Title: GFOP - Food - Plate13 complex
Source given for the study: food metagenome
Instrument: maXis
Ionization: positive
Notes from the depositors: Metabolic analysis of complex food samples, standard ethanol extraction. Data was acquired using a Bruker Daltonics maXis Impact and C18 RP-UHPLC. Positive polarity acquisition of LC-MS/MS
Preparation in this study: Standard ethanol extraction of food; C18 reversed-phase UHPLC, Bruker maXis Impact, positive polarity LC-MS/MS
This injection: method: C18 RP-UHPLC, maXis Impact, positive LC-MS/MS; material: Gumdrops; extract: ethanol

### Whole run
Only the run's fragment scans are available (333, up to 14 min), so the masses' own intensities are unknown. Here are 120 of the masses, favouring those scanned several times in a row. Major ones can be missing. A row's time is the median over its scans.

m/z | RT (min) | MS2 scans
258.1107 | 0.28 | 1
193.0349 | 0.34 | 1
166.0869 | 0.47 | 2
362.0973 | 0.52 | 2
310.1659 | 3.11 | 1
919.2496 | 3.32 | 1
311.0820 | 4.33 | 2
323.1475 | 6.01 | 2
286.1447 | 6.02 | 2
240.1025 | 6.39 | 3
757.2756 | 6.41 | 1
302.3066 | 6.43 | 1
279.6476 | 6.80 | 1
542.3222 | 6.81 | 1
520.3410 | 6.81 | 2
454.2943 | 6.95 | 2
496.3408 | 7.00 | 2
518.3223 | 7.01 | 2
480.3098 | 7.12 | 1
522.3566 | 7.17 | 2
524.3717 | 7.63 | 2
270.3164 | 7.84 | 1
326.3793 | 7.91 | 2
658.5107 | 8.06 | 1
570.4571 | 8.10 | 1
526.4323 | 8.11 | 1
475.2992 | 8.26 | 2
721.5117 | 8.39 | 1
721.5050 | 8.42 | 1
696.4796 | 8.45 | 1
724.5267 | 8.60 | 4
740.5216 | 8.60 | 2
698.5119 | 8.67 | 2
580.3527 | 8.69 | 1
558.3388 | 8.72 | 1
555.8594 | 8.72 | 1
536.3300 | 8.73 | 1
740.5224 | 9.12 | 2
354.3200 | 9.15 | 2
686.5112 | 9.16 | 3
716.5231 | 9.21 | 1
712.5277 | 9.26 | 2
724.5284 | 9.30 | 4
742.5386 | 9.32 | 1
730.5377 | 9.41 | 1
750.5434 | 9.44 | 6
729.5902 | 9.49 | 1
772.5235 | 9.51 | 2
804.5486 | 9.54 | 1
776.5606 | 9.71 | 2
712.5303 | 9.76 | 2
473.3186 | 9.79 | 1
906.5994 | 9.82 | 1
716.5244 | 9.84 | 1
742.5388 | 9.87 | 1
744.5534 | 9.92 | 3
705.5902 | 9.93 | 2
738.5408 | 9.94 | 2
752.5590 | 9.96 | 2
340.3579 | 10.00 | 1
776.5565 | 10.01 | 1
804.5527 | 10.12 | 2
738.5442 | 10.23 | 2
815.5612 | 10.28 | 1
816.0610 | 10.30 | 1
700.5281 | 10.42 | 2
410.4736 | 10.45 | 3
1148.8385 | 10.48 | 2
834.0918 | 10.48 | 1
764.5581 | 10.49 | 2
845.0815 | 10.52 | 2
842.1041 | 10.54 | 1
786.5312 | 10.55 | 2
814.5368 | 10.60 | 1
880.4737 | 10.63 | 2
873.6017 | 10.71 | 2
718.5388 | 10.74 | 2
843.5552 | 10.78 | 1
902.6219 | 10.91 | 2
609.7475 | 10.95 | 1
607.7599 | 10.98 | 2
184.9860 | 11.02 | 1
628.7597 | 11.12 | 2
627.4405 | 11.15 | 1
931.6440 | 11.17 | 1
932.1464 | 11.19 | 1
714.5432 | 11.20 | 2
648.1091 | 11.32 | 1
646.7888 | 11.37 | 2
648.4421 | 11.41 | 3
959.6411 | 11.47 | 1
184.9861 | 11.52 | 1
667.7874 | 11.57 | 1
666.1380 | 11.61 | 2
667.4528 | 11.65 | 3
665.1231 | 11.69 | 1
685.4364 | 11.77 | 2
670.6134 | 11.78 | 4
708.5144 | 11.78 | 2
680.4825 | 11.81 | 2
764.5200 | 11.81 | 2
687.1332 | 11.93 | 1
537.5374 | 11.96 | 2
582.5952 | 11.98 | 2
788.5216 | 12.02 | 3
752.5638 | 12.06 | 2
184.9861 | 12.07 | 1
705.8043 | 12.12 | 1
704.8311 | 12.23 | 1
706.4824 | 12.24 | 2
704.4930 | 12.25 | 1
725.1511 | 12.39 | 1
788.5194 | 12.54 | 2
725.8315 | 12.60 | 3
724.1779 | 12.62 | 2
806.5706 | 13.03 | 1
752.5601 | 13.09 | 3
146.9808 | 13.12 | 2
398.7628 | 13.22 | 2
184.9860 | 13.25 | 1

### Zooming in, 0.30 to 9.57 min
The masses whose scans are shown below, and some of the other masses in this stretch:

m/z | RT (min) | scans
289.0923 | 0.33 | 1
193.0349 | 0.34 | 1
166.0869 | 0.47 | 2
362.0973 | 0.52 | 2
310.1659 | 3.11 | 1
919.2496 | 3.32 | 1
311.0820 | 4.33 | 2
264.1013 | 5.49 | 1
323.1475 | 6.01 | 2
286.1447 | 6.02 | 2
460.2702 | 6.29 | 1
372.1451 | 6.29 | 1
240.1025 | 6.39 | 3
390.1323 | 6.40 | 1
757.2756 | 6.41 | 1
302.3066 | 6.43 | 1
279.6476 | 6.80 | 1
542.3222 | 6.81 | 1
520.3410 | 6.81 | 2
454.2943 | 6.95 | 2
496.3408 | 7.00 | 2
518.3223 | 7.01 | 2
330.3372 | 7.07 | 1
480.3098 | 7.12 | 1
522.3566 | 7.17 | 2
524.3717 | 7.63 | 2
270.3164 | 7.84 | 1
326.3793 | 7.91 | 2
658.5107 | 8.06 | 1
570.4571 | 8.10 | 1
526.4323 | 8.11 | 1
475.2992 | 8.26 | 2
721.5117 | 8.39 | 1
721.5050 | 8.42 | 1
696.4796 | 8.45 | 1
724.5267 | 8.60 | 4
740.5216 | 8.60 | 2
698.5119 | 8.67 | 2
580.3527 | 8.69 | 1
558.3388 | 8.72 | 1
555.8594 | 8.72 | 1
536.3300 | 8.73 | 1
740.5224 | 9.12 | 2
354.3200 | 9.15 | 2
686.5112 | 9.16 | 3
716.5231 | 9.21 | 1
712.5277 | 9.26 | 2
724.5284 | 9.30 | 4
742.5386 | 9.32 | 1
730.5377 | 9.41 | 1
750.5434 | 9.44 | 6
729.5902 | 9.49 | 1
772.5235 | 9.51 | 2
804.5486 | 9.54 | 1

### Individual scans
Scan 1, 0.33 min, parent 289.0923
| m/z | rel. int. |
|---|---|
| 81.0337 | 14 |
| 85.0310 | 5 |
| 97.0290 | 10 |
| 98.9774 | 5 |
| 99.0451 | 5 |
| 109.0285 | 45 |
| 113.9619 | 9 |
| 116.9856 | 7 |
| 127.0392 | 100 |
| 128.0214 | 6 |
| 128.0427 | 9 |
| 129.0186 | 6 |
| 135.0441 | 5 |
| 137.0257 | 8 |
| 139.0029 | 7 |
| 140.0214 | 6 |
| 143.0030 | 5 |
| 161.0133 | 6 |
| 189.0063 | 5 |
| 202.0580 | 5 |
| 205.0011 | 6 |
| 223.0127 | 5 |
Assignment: Losses from the precursor: C6H10O5 to 127.0392, C6H12O6 to 109.0285. Small ions: 99.0451 C5H7O2+, 97.0290 C5H5O2+. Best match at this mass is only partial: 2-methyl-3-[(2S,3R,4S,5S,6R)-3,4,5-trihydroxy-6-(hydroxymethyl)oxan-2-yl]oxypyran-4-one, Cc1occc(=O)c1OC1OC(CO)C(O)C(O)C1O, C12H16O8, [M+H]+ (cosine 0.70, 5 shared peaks).

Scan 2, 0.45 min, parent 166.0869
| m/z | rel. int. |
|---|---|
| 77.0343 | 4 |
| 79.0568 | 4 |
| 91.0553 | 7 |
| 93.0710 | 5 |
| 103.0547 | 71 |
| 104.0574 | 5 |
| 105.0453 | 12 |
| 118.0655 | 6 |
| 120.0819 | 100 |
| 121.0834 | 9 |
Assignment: [M+H]+ of Phenylalanine (C9H11NO2); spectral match. NC(Cc1ccccc1)C(=O)O.
Fragment ions:
120.0819 = C8H10N+ phenylalanine immonium
103.0547 = C8H7+
93.0710 = C7H9+ (*Cc1ccccc1)
91.0553 = C7H7+ benzyl/tropylium

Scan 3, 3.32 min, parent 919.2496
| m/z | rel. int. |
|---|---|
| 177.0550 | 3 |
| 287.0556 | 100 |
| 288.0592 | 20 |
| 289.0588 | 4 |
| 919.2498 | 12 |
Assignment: [M]+ of C42H47O23; a weak lead is COc1cc(C=CC(=O)OCC2OC(Oc3cc4c(OC5OC(CO)C(O)C(O)C5O)cc(O)cc4[o+]c3-c3ccc(O)c(O)c3)C(OC3OCC(O)C(O)C3O)C(O)C2O)ccc1O or something close to it. Likely class: Flavonoids.
Chance of each structure for C42H47O23 [M]+:
COc1cc(C=CC(=O)OCC2OC(Oc3cc4c(OC5OC(CO)C(O)C(O)C5O)cc(O)cc4[o+]c3-c3ccc(O)c(O)c3)C(OC3OCC(O)C(O)C3O)C(O)C2O)ccc1O: 0.14
COc1cc(C=CC(=O)OCC2OC(OCC3OC(Oc4cc5c(O)cc(O)cc5[o+]c4-c4ccc(O)c(O)c4)C(OCC4OC(O)C(O)C4O)C(O)C3O)C(O)C(O)C2O)ccc1O: 0.08
Cyanidin 3-xylosyl(feruloylglucosyl)galactoside, COc1cc(C=CC(=O)OCC2OC(OCC3OC(Oc4cc5c(O)cc(O)cc5[o+]c4-c4ccc(O)c(O)c4)C(OC4OCC(O)C(O)C4O)C(O)C3O)C(O)C(O)C2O)ccc1O: 0.07
none of these: 0.71
Fragment ions:
919.2498 = C42H47O23+ (precursor)
287.0556 = C15H11O6+

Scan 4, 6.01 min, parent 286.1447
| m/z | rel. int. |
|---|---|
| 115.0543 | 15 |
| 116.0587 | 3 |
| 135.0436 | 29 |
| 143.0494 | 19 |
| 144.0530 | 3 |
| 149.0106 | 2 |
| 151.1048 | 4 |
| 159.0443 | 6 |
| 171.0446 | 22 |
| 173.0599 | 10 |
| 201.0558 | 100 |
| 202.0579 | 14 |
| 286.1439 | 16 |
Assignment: [M+H]+ of Piperine (C17H19NO3); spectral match. O=C(C=CC=Cc1ccc2c(c1)OCO2)N1CCCCC1.
Fragment ions:
286.1439 = C17H20NO3+ (precursor)
201.0558 = C12H9O3+ (*C(=O)C=CC=Cc1ccc2c(c1)OCO2)
173.0599 = C11H9O2+ (*C=CC=Cc1ccc2c(c1)OCO2)
171.0446 = C11H7O2+
159.0443 = C10H7O2+
143.0494 = C10H7O+
135.0436 = C8H7O2+
115.0543 = C9H7+

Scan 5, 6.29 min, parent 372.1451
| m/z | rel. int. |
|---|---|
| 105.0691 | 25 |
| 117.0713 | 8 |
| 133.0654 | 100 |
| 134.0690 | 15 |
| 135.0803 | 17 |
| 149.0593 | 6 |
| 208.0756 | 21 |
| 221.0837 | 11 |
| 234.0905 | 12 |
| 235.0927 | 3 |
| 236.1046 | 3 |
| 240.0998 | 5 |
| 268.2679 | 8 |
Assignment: Best ion formula, uncertain: C20H22NO6+.
Fragment ions:
234.0905 = C13H14O4+•
221.0837 = C15H11NO+•
208.0756 = C14H10NO+
149.0593 = C9H9O2+
135.0803 = C9H11O+
133.0654 = C9H9O+
117.0713 = C9H9+

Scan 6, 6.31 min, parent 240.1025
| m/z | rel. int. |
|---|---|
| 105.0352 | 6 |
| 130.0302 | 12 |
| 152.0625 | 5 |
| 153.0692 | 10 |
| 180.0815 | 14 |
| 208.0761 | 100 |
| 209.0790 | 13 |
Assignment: Likely formula C15H13NO2 ([M+H]+, ion C15H14NO2+).
Chance of each structure for C15H13NO2 [M+H]+:
3-methoxy-3-phenyl-2H-isoindol-1-one, COC1(c2ccccc2)NC(=O)c2ccccc21: 0.41
methyl 2-(benzylideneamino)benzoate, COC(=O)c1ccccc1N=Cc1ccccc1: 0.12
6-methoxy-5,6-dihydrobenzo[d][1]benzazepin-7-one, COC1Nc2ccccc2-c2ccccc2C1=O: 0.03
4-(methoxymethyl)-10H-acridin-9-one, COCc1cccc2c(=O)c3ccccc3[nH]c12: 0.03
none of these: 0.41
Fragment ions:
208.0761 = C14H10NO+
180.0815 = C13H10N+

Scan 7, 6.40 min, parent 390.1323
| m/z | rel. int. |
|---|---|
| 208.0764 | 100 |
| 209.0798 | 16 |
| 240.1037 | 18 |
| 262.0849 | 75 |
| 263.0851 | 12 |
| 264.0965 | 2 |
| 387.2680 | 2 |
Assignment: Best ion formula, uncertain: C21H21NNaO5+.
Chance of each structure for C21H21NO5 [M+Na]+:
CCOC(=O)C(C(=O)OCC)C1c2ccccc2NC(=O)c2ccccc21: 0.16
none of these: 0.84
Fragment ions:
262.0849 = C15H13NNaO2+
240.1037 = C15H14NO2+
208.0764 = C14H10NO+

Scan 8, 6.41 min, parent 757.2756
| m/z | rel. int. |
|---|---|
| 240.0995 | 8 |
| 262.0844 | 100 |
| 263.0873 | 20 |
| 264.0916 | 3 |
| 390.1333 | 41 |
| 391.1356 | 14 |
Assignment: Ranked ion formulas (unconfirmed): C42H42N2NaO10+, score 0.23.

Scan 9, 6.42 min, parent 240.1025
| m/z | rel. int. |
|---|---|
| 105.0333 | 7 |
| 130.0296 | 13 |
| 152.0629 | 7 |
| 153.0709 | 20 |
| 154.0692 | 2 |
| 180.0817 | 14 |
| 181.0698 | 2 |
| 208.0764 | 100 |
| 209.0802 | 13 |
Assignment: The ion is C15H14NO2+.
Fragment ions:
208.0764 = C14H10NO+
180.0817 = C13H10N+
153.0709 = C12H9+
105.0333 = C7H5O+

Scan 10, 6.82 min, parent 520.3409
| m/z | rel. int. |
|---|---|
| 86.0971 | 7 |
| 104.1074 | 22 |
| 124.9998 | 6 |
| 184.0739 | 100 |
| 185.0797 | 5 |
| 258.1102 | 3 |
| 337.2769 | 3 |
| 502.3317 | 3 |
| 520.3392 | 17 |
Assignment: [M+H]+ of LPC 18:2, C26H50NO7P (rule-based lipid annotation).
Fragment ions:
520.3392 = C26H51NO7P+ (precursor)
124.9998 = C2H6O4P+
104.1074 = C5H14NO+
86.0971 = C5H12N+

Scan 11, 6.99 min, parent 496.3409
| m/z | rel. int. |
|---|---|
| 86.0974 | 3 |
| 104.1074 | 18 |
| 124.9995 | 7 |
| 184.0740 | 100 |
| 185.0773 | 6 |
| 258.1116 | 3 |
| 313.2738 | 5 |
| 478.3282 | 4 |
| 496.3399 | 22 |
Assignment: Level 3: LPC 16:0 | C24H50NO7P | [M+H]+.
Fragment ions:
496.3399 = C24H51NO7P+ (precursor)
478.3282 = C24H49NO6P+
313.2738 = C19H37O3+
124.9995 = C2H6O4P+
104.1074 = C5H14NO+

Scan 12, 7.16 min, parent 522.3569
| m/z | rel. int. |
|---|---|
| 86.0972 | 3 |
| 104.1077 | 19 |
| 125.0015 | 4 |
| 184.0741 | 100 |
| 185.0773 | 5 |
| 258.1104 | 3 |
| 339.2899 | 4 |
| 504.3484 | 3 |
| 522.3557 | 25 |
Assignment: LPC 18:1, C26H52NO7P, [M+H]+; lysophosphatidylcholine by its class-specific fragments.
Fragment ions:
522.3557 = C26H53NO7P+ (precursor)
339.2899 = C21H39O3+
104.1077 = C5H14NO+

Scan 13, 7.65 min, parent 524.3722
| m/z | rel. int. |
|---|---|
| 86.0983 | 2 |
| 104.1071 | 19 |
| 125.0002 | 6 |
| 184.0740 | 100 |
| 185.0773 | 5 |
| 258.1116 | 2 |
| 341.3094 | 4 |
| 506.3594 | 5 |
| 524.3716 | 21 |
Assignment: Level 3: LPC 18:0 | C26H54NO7P | [M+H]+.
Fragment ions:
524.3716 = C26H55NO7P+ (precursor)
506.3594 = C26H53NO6P+
125.0002 = C2H6O4P+
104.1071 = C5H14NO+

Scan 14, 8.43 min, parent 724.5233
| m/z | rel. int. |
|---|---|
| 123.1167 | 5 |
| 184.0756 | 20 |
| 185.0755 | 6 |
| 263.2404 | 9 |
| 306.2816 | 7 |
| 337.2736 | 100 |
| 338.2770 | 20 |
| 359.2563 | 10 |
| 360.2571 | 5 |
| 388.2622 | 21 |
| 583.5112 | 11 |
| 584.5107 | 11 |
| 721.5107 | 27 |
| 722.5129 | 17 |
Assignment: The ion is C41H75NO7P+.
Fragment ions:
583.5112 = C39H67O3+
388.2622 = C20H39NO4P+
337.2736 = C21H37O3+
306.2816 = C20H36NO+
123.1167 = C9H15+

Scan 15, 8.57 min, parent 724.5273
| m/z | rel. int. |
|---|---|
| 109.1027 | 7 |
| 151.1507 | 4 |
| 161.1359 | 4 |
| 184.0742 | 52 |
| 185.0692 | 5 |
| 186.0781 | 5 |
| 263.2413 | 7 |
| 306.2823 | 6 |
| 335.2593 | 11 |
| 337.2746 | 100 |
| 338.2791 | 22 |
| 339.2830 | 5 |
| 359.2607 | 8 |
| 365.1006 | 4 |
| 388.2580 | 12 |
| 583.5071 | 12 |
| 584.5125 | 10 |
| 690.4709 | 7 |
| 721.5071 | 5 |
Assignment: The ion is C41H75NO7P+.
Fragment ions:
583.5071 = C39H67O3+
359.2607 = C23H35O3+
337.2746 = C21H37O3+
335.2593 = C21H35O3+

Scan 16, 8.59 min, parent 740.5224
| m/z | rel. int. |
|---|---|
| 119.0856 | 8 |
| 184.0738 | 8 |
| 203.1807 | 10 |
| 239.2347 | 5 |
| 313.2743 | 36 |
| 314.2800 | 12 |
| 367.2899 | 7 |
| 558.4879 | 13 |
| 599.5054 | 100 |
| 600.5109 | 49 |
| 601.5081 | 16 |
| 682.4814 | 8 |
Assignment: The ion is C41H75NO8P+.
Fragment ions:
682.4814 = C38H69NO7P+
599.5054 = C39H67O4+
558.4879 = C36H64NO3+
313.2743 = C19H37O3+
203.1807 = C15H23+
119.0856 = C9H11+

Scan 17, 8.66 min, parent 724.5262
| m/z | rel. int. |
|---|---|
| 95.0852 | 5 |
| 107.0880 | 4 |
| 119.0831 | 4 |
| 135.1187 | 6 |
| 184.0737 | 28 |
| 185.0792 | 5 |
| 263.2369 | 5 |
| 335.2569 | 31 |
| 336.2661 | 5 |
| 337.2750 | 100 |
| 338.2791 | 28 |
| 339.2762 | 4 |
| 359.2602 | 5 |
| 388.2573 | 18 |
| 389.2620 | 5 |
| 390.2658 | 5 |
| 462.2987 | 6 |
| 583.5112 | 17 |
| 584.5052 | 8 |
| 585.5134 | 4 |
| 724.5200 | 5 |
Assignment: The ion is C41H75NO7P+.
Fragment ions:
584.5052 = C38H66NO3+
583.5112 = C39H67O3+
462.2987 = C23H45NO6P+
390.2658 = C23H36NO4+
359.2602 = C23H35O3+
337.2750 = C21H37O3+
336.2661 = C17H39NO3P+
263.2369 = C18H31O+
95.0852 = C7H11+

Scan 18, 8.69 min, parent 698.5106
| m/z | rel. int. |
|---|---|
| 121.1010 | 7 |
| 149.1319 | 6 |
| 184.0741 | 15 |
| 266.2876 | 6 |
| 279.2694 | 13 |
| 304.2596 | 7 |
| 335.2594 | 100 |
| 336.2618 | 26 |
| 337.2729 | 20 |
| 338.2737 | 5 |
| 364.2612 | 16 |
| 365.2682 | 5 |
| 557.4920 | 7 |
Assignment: The ion is C39H73NO7P+.
Fragment ions:
557.4920 = C37H65O3+
365.2682 = C22H37O4+
364.2612 = C18H39NO4P+
337.2729 = C21H37O3+
335.2594 = C21H35O3+
279.2694 = C19H35O+
121.1010 = C9H13+

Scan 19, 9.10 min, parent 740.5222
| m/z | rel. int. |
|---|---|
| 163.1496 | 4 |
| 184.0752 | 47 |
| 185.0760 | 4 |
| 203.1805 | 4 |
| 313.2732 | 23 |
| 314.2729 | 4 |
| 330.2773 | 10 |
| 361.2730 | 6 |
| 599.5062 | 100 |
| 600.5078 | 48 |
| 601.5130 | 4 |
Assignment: The ion is C41H75NO8P+. Likely class: Glycerophospholipids.
Fragment ions:
599.5062 = C39H67O4+
361.2730 = C23H37O3+
313.2732 = C19H37O3+

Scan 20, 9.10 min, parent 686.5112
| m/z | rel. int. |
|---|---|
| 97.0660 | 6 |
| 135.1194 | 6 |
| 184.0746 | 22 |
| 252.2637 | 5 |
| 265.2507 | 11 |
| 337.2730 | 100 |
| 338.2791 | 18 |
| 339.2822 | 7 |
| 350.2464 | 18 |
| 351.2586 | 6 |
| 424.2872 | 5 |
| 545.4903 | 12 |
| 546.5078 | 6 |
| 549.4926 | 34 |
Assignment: The ion is C38H73NO7P+.
Fragment ions:
549.4926 = C35H65O4+
350.2464 = C17H37NO4P+
337.2730 = C21H37O3+
97.0660 = C6H9O+

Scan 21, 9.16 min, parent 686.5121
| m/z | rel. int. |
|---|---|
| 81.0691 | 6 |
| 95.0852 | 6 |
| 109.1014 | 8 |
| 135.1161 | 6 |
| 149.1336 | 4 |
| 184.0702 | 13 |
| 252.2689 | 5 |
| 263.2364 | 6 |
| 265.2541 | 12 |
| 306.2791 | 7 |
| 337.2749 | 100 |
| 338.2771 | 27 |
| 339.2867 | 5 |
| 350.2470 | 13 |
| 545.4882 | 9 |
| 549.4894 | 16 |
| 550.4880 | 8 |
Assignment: The ion is C38H73NO7P+.
Fragment ions:
550.4880 = C34H64NO4+
549.4894 = C35H65O4+
337.2749 = C21H37O3+
306.2791 = C20H36NO+
265.2541 = C18H33O+
263.2364 = C18H31O+
252.2689 = C17H34N+
149.1336 = C11H17+
109.1014 = C8H13+
95.0852 = C7H11+

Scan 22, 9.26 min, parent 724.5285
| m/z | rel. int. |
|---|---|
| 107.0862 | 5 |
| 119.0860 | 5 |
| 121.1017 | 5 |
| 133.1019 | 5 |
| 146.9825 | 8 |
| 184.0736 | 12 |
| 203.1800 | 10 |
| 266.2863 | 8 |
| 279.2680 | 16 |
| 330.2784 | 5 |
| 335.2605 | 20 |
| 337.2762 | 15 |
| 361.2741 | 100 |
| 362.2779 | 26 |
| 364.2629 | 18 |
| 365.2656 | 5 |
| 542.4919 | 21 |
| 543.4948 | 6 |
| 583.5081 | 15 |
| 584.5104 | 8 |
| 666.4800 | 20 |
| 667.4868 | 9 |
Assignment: The ion is C41H75NO7P+. Likely class: Glycerophospholipids.
Fragment ions:
583.5081 = C39H67O3+
361.2741 = C23H37O3+
337.2762 = C21H37O3+
335.2605 = C21H35O3+
279.2680 = C19H35O+
266.2863 = C18H36N+
203.1800 = C15H23+
133.1019 = C10H13+
121.1017 = C9H13+
119.0860 = C9H11+
107.0862 = C8H11+

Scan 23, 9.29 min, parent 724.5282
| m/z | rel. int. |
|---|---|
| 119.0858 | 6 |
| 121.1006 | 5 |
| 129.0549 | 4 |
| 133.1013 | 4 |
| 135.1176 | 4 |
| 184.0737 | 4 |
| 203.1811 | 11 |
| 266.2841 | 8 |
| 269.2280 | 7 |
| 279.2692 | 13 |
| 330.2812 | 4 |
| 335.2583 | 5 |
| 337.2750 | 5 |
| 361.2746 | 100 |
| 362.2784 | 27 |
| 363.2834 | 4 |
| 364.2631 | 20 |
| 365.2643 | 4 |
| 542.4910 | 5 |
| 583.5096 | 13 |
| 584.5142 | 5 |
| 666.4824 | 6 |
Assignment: Tentatively the lipid PE O-36:5 (C41H74NO7P, [M+H]+).
Fragment ions:
583.5096 = C39H67O3+
361.2746 = C23H37O3+
337.2750 = C21H37O3+
335.2583 = C21H35O3+
279.2692 = C19H35O+
269.2280 = C20H29+
266.2841 = C18H36N+
203.1811 = C15H23+
133.1013 = C10H13+
129.0549 = C6H9O3+
121.1006 = C9H13+
119.0858 = C9H11+

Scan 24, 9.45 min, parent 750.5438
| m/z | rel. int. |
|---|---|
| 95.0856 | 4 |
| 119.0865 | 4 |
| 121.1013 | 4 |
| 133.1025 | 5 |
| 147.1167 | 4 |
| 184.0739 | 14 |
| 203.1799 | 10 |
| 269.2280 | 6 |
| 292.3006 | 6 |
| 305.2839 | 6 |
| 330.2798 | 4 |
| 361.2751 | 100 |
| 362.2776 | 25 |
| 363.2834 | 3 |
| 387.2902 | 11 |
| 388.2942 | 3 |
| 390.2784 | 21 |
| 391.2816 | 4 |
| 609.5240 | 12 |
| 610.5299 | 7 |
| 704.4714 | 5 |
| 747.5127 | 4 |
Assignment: The ion is C43H77NO7P+.
Fragment ions:
387.2902 = C25H39O3+
361.2751 = C23H37O3+
330.2798 = C22H36NO+
305.2839 = C21H37O+
292.3006 = C20H38N+
269.2280 = C20H29+
203.1799 = C15H23+
133.1025 = C10H13+
119.0865 = C9H11+

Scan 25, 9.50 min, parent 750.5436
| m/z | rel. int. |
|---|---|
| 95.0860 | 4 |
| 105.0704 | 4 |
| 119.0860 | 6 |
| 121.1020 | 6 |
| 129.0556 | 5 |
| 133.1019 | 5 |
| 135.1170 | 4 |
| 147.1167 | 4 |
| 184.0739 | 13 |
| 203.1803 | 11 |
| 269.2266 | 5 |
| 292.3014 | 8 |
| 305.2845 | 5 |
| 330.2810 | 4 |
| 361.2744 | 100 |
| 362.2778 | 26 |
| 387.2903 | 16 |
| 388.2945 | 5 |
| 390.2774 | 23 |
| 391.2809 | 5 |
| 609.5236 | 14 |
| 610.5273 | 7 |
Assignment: The ion is C43H77NO7P+. Likely class: Glycerophospholipids.
Fragment ions:
390.2774 = C20H41NO4P+
387.2903 = C25H39O3+
361.2744 = C23H37O3+
330.2810 = C22H36NO+
305.2845 = C21H37O+
292.3014 = C20H38N+
269.2266 = C20H29+
203.1803 = C15H23+
147.1167 = C11H15+
133.1019 = C10H13+
129.0556 = C6H9O3+
121.1020 = C9H13+
119.0860 = C9H11+
95.0860 = C7H11+

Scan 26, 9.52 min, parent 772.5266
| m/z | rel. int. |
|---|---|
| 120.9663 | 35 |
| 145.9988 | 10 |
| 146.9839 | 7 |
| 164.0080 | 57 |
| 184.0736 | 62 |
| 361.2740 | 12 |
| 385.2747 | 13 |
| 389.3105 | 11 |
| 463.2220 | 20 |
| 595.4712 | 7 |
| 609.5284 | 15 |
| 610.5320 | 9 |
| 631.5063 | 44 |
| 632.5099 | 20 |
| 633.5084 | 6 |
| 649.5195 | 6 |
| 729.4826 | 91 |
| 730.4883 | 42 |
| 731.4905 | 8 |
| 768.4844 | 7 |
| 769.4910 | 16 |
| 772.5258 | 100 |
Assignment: Best ion formula, uncertain: C43H76NNaO7P+.
Fragment ions:
772.5258 = C43H76NNaO7P+ (precursor)
729.4826 = C41H71NaO7P+
609.5284 = C41H69O3+
463.2220 = C23H37NaO6P+
389.3105 = C28H39N+•
164.0080 = C2H8NNaO4P+
146.9839 = C4H4O4P+
145.9988 = C2H6NNaO3P+

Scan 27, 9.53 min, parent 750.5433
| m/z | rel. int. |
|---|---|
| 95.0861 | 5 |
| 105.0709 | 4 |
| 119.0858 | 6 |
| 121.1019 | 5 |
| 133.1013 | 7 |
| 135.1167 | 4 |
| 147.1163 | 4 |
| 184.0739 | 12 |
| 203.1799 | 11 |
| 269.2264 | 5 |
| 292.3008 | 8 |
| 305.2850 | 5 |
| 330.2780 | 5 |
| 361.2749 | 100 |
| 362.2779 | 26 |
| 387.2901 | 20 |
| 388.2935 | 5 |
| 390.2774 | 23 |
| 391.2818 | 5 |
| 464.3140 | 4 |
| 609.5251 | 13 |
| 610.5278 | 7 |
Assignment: The ion is C43H77NO7P+. Likely class: Glycerophospholipids.
Fragment ions:
609.5251 = C41H69O3+
390.2774 = C20H41NO4P+
387.2901 = C25H39O3+
361.2749 = C23H37O3+
305.2850 = C21H37O+
292.3008 = C20H38N+
269.2264 = C20H29+
203.1799 = C15H23+
133.1013 = C10H13+
121.1019 = C9H13+
119.0858 = C9H11+
95.0861 = C7H11+

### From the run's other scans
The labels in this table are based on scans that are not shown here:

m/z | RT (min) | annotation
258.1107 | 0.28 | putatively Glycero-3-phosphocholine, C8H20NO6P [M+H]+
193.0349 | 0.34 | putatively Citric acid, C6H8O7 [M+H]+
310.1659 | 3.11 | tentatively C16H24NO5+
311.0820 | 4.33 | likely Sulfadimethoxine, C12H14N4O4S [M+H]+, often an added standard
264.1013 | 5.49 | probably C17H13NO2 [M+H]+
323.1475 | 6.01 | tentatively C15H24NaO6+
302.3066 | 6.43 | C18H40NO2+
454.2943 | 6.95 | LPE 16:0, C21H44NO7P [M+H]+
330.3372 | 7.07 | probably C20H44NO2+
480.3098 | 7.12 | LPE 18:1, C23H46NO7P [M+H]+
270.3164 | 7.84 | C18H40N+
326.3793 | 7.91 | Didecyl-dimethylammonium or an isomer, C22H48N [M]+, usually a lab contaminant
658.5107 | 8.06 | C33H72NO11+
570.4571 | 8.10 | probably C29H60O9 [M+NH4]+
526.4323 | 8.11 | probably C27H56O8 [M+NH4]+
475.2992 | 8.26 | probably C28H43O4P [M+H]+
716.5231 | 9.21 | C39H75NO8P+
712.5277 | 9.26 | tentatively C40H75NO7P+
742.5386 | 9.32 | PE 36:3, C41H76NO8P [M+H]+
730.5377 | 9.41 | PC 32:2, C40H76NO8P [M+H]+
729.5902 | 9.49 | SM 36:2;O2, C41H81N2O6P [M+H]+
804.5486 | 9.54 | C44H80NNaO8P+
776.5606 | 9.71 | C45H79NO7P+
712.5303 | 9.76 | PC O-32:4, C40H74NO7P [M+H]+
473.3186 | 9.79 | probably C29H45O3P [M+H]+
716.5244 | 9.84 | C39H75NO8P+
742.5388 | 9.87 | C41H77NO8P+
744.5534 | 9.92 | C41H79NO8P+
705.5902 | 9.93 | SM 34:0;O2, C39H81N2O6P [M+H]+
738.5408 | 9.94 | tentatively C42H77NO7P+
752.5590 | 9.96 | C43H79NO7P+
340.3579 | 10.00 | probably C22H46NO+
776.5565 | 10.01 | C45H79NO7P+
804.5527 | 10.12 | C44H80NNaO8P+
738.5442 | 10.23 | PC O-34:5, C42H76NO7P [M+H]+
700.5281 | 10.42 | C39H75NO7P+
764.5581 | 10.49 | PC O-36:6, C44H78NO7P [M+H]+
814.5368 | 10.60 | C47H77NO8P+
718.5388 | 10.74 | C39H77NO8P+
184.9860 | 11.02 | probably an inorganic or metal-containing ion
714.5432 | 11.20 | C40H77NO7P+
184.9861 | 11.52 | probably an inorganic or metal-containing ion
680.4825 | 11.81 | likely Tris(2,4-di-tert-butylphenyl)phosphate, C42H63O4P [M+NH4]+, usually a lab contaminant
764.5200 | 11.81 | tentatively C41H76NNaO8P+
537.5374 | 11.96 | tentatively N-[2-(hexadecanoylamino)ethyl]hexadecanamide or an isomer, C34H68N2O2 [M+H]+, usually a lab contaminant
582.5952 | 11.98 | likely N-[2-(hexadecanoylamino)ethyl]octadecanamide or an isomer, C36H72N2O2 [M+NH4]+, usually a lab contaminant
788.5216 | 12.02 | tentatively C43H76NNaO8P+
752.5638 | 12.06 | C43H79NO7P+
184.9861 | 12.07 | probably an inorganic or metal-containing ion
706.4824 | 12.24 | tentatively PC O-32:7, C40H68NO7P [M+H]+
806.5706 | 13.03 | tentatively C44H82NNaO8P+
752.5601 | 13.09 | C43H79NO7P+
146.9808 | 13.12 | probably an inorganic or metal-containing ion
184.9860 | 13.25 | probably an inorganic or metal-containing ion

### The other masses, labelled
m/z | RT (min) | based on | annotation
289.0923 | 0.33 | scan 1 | no label
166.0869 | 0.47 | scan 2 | putatively Phenylalanine, C9H11NO2 [M+H]+
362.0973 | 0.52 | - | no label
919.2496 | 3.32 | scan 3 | tentatively COc1cc(C=CC(=O)OCC2OC(Oc3cc4c(OC5OC(CO)C(O)C(O)C5O)cc(O)cc4[o+]c3-c3ccc(O)c(O)c3)C(OC3OCC(O)C(O)C3O)C(O)C2O)ccc1O or an isomer, C42H47O23 [M]+
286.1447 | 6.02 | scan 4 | putatively Piperine, C17H19NO3 [M+H]+
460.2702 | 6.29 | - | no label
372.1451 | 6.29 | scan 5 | tentatively C20H22NO6+
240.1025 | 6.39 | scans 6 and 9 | probably C15H13NO2 [M+H]+
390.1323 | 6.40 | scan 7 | tentatively C21H21NNaO5+
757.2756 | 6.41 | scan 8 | no label
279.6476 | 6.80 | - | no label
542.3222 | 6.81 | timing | probably [M+Na]+ of the molecule that gives 520.3410 (LPC 18:2)
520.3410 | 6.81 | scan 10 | LPC 18:2, C26H50NO7P [M+H]+
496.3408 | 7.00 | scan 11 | LPC 16:0, C24H50NO7P [M+H]+
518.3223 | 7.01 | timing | probably [M+Na]+ of the molecule that gives 496.3408 (LPC 16:0)
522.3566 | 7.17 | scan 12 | LPC 18:1, C26H52NO7P [M+H]+
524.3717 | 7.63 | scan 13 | LPC 18:0, C26H54NO7P [M+H]+
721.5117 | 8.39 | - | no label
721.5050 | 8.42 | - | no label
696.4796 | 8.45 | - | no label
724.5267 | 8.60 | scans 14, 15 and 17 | C41H75NO7P+
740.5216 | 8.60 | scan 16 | C41H75NO8P+
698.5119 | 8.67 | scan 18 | C39H73NO7P+
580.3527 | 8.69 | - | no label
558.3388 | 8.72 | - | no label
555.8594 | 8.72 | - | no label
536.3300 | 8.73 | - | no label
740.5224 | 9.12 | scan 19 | C41H75NO8P+
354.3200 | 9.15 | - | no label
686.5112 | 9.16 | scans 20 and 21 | C38H73NO7P+
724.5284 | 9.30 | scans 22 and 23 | tentatively PE O-36:5, C41H74NO7P [M+H]+
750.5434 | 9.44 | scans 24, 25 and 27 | C43H77NO7P+
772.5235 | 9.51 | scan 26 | tentatively C43H76NNaO7P+
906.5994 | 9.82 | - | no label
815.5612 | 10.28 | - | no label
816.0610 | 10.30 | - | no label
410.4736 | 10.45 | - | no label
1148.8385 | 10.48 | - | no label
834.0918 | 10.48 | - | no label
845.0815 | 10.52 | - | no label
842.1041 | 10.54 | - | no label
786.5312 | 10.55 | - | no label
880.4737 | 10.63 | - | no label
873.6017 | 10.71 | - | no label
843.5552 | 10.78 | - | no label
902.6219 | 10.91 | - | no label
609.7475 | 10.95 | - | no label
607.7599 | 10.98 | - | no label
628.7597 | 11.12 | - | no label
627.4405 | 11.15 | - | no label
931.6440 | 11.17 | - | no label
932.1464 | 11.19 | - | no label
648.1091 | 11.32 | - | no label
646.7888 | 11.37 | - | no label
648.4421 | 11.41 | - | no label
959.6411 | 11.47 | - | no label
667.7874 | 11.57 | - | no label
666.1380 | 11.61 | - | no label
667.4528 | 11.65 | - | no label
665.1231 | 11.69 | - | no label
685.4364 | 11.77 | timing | probably [M+Na]+ of the molecule that gives 680.4825 (likely Tris(2,4-di-tert-butylphenyl)phosphate), usually a lab contaminant
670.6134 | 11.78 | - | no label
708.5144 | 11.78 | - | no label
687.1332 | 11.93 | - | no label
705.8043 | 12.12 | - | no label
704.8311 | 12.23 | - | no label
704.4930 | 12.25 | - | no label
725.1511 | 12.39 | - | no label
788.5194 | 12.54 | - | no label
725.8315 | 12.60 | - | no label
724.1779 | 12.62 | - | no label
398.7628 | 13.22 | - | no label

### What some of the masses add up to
- At 6.81 min, 2 masses probably come from one molecule, LPC 18:2 (C26H50NO7P): 520.3410 [M+H]+ and 542.3222 [M+Na]+.
- At 7.00 min, 2 masses probably come from one molecule, LPC 16:0 (C24H50NO7P): 496.3408 [M+H]+ and 518.3223 [M+Na]+.
- At 11.81 min, 2 masses probably come from one molecule, likely Tris(2,4-di-tert-butylphenyl)phosphate (C42H63O4P), usually a lab contaminant: 680.4825 [M+NH4]+ and 685.4364 [M+Na]+.